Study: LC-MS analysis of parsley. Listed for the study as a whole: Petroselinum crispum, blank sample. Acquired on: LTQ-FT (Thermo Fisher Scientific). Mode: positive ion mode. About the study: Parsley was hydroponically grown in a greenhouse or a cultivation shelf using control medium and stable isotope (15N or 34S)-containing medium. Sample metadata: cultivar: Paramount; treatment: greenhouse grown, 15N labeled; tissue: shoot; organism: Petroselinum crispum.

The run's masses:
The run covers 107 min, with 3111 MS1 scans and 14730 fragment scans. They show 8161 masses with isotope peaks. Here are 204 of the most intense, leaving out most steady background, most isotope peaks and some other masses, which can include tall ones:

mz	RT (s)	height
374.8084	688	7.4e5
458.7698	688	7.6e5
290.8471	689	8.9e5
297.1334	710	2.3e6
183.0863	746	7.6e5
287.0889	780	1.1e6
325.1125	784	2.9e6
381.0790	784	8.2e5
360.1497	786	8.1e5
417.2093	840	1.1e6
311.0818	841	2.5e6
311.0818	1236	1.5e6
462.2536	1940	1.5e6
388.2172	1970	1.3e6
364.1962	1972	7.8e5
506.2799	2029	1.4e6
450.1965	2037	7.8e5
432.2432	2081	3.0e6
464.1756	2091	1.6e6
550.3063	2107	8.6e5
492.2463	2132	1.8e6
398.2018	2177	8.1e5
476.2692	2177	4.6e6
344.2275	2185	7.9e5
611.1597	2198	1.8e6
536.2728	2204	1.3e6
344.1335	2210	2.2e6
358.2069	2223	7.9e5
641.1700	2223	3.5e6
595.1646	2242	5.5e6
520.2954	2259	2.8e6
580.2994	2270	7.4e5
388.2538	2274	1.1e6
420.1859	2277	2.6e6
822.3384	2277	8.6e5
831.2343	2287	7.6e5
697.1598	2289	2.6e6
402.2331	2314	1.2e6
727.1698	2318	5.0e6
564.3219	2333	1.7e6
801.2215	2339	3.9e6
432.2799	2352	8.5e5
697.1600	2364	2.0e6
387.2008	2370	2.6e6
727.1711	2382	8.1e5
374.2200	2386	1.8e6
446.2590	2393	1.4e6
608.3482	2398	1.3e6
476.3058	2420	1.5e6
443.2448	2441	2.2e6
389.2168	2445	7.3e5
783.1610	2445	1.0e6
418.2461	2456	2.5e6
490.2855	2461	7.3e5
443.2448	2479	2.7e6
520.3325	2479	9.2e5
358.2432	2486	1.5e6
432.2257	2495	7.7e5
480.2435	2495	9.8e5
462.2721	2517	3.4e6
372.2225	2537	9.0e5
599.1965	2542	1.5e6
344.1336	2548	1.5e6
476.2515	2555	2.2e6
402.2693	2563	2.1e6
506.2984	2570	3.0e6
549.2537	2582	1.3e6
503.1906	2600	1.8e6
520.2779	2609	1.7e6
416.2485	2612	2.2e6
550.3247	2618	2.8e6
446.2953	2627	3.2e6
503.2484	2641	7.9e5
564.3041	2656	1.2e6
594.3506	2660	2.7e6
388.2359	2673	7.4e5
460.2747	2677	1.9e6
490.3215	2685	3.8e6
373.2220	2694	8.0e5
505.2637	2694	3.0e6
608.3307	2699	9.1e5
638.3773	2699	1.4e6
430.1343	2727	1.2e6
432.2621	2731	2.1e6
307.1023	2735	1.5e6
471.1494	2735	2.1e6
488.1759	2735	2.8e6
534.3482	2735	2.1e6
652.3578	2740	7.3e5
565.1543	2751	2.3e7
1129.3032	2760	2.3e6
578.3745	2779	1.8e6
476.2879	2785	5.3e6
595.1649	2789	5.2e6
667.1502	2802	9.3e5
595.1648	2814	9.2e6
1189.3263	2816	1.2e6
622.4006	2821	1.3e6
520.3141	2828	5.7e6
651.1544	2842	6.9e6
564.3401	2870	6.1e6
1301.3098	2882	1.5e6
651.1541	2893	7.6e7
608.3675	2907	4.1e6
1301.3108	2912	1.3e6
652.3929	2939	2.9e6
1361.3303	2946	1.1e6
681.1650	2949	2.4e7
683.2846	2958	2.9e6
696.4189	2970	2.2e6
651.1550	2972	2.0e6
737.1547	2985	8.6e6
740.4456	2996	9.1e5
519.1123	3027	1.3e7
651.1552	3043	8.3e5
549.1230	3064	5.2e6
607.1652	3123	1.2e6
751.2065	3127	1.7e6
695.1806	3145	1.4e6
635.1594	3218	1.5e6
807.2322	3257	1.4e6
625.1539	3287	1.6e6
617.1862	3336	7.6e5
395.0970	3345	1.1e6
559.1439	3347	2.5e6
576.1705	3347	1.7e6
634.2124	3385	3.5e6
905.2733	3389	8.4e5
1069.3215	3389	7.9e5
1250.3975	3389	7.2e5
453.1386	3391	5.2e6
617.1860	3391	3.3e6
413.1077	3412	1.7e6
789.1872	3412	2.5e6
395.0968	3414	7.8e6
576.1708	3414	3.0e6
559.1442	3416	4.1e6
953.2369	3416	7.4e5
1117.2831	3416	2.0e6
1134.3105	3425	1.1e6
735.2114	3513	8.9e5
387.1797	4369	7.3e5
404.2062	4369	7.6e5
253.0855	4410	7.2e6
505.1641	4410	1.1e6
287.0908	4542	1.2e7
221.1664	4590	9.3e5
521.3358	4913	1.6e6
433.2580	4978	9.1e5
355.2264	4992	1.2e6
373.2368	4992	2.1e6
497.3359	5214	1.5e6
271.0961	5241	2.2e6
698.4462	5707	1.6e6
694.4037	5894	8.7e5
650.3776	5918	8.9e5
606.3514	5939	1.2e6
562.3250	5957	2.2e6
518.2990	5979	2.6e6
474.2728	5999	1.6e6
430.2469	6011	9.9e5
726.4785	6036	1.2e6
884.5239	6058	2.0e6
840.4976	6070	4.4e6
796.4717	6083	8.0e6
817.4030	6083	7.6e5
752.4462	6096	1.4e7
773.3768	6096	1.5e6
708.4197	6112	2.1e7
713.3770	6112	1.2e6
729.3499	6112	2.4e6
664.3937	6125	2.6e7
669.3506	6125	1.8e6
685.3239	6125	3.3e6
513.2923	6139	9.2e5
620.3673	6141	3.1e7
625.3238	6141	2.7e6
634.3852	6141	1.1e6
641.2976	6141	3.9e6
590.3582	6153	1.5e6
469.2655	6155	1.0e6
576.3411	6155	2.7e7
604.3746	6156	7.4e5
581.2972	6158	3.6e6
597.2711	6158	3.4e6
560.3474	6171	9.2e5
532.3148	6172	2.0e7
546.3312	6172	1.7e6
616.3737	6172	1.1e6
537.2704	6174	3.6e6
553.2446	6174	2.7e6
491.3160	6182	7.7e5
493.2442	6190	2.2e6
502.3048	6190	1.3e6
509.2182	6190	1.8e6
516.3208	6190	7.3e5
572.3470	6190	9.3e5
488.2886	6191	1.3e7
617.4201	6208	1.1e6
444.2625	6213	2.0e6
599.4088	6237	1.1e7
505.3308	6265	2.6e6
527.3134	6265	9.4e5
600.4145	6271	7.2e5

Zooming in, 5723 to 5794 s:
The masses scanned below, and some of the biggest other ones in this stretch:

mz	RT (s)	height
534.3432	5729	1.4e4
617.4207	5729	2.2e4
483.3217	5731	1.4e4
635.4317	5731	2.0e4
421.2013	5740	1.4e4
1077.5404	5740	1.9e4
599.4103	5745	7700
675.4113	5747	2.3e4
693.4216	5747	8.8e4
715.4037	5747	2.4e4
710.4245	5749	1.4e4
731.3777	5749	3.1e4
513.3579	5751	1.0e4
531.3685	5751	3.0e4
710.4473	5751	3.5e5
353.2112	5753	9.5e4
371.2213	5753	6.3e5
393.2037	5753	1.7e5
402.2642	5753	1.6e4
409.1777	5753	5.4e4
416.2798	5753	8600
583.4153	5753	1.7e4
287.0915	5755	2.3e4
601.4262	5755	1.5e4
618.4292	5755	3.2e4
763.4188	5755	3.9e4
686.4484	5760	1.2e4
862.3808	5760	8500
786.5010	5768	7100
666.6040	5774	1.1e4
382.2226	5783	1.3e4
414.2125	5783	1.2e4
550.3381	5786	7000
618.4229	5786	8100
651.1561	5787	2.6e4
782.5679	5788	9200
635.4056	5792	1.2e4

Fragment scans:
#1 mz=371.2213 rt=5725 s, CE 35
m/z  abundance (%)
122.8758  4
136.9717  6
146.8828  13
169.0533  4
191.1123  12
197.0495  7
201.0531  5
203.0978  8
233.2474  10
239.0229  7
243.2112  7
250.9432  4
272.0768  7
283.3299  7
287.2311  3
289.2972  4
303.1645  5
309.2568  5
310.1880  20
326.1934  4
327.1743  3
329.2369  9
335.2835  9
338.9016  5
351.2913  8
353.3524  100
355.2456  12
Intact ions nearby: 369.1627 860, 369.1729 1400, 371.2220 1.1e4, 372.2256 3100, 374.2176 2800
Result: Ion formula probably C23H31O4+. A better scan would help confirm this. Much of the strong signal is not assigned to this ion.

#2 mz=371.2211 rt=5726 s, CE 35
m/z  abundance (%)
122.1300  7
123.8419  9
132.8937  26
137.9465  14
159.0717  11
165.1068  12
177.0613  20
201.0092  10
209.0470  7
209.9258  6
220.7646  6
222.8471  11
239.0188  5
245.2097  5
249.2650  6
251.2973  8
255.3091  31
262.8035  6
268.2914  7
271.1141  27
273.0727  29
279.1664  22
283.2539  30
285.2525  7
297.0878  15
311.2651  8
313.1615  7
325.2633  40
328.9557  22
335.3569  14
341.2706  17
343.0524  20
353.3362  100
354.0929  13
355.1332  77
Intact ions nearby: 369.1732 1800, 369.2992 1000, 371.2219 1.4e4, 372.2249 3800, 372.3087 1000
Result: Ion formula probably C23H31O4+. A better scan would help confirm this. Much of the strong signal is not assigned to this ion.

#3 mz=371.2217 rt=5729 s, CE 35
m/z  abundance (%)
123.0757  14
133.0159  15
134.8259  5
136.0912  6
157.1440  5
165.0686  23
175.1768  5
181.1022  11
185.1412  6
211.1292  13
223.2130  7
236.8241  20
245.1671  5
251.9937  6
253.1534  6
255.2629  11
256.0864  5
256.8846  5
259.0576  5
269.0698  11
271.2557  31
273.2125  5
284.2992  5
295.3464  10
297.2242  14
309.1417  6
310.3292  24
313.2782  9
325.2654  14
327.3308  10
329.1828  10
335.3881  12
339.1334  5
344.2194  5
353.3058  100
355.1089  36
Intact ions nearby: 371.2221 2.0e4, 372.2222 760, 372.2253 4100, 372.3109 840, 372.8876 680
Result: Ion formula probably C23H31O4+. A better scan would help confirm this. Much of the strong signal is not assigned to this ion.

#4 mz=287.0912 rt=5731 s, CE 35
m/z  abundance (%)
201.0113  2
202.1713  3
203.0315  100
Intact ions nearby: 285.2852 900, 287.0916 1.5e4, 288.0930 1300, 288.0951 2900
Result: Ion formula probably C16H15O5+. A better scan would help confirm this. Much of the strong signal is not assigned to this ion.

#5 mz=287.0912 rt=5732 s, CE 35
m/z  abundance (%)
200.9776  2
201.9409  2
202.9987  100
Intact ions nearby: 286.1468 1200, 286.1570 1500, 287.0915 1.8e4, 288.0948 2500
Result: Ion formula probably C16H15O5+. A better scan would help confirm this.

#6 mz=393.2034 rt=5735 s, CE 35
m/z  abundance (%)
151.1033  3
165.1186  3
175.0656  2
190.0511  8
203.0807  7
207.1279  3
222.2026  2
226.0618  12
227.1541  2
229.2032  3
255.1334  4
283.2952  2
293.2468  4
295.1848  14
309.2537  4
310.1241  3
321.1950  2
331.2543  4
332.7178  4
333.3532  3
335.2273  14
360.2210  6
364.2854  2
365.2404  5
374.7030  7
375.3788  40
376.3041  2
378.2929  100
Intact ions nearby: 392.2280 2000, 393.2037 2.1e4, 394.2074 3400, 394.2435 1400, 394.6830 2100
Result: Comes out with scan 1, and together they fit one molecule, C23H30O4, as [M+H]+ there and [M+Na]+ here. That would make the ion C23H30NaO4+.

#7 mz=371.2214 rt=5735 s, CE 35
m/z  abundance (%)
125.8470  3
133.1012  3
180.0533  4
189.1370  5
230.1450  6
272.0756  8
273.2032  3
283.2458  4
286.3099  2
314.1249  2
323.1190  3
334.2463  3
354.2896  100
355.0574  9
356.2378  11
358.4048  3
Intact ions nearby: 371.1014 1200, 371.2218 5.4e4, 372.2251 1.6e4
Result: Ion formula probably C23H31O4+. A better scan would help confirm this. Much of the strong signal is not assigned to this ion.

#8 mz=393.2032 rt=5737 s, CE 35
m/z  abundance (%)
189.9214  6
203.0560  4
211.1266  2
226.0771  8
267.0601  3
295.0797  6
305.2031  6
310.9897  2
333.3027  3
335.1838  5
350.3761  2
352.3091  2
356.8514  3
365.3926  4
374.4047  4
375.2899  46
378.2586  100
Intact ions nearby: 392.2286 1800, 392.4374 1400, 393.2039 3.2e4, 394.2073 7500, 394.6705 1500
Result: This mass peaks at the same time as that of scan 1, and together they fit one molecule, C23H30O4, as [M+H]+ there and [M+Na]+ here. That would make the ion C23H30NaO4+.

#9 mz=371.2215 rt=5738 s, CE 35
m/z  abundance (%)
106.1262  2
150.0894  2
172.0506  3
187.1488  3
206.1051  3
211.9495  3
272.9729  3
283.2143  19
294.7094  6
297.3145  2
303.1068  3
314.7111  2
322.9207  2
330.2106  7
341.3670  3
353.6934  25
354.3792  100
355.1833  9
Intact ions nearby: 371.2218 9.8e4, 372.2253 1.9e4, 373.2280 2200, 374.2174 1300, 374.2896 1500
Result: Ion formula probably C23H31O4+. A better scan would help confirm this. Much of the strong signal is not assigned to this ion.

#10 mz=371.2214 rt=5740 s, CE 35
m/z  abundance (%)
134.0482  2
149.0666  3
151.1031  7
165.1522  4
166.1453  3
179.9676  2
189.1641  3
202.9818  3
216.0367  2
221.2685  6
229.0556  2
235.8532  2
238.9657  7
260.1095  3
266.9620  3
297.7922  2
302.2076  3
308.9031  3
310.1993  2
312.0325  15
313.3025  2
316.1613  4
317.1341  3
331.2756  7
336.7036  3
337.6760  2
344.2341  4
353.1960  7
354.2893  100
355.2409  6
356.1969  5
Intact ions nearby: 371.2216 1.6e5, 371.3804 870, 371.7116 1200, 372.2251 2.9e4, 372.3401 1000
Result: Ion formula probably C23H31O4+. A better scan would help confirm this. Much of the strong signal is not assigned to this ion.

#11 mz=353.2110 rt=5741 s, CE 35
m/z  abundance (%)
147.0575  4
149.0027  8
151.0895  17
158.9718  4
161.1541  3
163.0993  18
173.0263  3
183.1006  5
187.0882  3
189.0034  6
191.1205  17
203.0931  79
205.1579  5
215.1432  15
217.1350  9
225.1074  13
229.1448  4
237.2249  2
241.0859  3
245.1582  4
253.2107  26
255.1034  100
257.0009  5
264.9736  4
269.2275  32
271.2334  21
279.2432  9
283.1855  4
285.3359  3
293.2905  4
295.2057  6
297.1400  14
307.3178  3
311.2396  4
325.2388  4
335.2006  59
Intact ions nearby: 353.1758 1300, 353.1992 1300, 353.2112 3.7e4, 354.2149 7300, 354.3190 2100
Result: Precursor loses H2O to 335.2006.

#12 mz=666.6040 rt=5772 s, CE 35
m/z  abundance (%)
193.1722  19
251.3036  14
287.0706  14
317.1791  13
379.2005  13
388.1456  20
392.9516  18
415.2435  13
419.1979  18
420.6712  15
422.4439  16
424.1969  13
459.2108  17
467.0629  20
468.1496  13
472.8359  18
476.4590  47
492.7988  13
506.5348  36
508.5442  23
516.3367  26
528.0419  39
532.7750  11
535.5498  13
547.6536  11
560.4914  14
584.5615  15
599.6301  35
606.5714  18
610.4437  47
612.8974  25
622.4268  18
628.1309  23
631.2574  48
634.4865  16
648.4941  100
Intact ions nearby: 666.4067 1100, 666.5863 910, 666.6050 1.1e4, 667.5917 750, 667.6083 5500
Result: Ion formula probably C41H80NO5+. A better scan would help confirm this. Much of the strong signal is not assigned to this ion.

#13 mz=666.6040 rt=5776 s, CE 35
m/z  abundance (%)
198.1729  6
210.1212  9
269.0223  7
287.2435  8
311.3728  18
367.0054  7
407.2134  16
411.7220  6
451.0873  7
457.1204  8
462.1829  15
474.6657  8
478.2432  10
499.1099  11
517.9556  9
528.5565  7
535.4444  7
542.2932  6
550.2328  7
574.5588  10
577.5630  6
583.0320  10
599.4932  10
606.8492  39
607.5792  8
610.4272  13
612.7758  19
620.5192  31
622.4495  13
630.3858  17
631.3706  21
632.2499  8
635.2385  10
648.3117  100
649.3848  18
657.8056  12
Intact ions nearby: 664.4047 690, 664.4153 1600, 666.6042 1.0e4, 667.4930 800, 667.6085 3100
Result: Ion formula probably C41H80NO5+. A better scan would help confirm this. Much of the strong signal is not assigned to this ion.

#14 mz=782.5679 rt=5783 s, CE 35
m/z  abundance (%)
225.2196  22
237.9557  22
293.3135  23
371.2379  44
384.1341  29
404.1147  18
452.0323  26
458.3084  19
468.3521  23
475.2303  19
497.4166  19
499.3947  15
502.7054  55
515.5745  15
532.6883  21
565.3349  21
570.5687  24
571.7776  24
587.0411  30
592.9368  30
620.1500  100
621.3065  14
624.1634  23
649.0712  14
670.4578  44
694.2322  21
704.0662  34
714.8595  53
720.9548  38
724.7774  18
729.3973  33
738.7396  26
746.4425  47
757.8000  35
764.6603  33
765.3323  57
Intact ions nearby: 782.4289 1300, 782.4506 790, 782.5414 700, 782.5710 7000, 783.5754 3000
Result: Ion formula probably C44H81NO8P+. Much of the strong signal is not assigned to this ion.

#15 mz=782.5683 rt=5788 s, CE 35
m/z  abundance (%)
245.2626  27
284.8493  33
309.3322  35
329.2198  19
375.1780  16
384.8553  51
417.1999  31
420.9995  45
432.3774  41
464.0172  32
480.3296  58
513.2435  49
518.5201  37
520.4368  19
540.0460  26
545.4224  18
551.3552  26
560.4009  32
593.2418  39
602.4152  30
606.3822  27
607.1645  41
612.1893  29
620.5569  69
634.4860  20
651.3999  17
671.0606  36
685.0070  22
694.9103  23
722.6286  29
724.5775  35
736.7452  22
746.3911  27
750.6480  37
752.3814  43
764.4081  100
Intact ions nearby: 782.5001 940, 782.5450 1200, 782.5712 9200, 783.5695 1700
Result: Ion formula probably C44H81NO8P+. A better scan would help confirm this. Much of the strong signal is not assigned to this ion.

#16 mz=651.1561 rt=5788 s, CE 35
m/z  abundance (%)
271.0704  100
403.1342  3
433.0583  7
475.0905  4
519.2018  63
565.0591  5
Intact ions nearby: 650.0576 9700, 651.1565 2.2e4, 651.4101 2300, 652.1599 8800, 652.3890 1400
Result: Candidate ion formulas, none certain: C21H37N2O17P2+, score 0.18.

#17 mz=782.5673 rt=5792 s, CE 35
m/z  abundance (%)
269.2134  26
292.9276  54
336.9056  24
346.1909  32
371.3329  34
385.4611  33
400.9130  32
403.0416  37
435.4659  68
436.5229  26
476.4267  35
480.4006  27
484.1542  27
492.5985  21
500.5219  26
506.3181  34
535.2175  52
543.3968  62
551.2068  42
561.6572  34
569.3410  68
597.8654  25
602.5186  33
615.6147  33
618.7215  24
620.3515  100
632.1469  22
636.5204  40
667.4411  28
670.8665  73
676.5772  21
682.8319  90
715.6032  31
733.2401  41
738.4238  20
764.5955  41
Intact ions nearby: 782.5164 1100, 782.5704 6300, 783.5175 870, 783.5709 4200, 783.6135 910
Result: Ion formula probably C44H81NO8P+. A better scan would help confirm this. Much of the strong signal is not assigned to this ion.

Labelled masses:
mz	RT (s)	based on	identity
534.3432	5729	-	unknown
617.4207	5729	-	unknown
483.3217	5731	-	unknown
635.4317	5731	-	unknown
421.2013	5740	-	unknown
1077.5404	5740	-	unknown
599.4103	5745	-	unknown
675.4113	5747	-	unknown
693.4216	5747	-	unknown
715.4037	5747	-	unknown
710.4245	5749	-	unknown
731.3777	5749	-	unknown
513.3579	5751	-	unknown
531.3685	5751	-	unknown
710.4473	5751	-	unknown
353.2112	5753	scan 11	unknown
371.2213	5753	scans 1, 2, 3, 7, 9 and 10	tentatively C23H31O4+ (the spectrum may be mixed), which with 393.2037, 409.1777 and 763.4188 fits [M+H]+ of C23H30O4
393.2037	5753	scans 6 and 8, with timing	probably [M+Na]+ of the molecule that gives 371.2213 (tentatively C23H30O4)
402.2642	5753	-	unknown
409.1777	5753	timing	probably [M+K]+ of the molecule that gives 371.2213 (tentatively C23H30O4)
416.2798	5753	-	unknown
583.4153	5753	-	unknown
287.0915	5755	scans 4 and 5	tentatively C16H15O5+ (the spectrum may be mixed)
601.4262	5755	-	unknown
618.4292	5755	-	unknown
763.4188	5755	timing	probably [2M+Na]+ of the molecule that gives 371.2213 (tentatively C23H30O4)
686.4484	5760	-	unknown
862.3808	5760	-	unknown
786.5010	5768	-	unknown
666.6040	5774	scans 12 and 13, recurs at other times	tentatively C41H80NO5+ (the spectrum may be mixed) (perhaps background, or a peak's tail)
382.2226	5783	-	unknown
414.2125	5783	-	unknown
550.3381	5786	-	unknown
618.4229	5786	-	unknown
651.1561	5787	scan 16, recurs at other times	unknown (perhaps background, or a peak's tail)
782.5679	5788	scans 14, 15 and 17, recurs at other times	tentatively C44H81NO8P+ (the spectrum may be mixed) (perhaps background, or a peak's tail)
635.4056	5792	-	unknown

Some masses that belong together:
- At 5753 s, 4 masses probably come from one molecule, C23H30O4: 371.2213 [M+H]+, 393.2037 [M+Na]+, 409.1777 [M+K]+ and 763.4188 [2M+Na]+.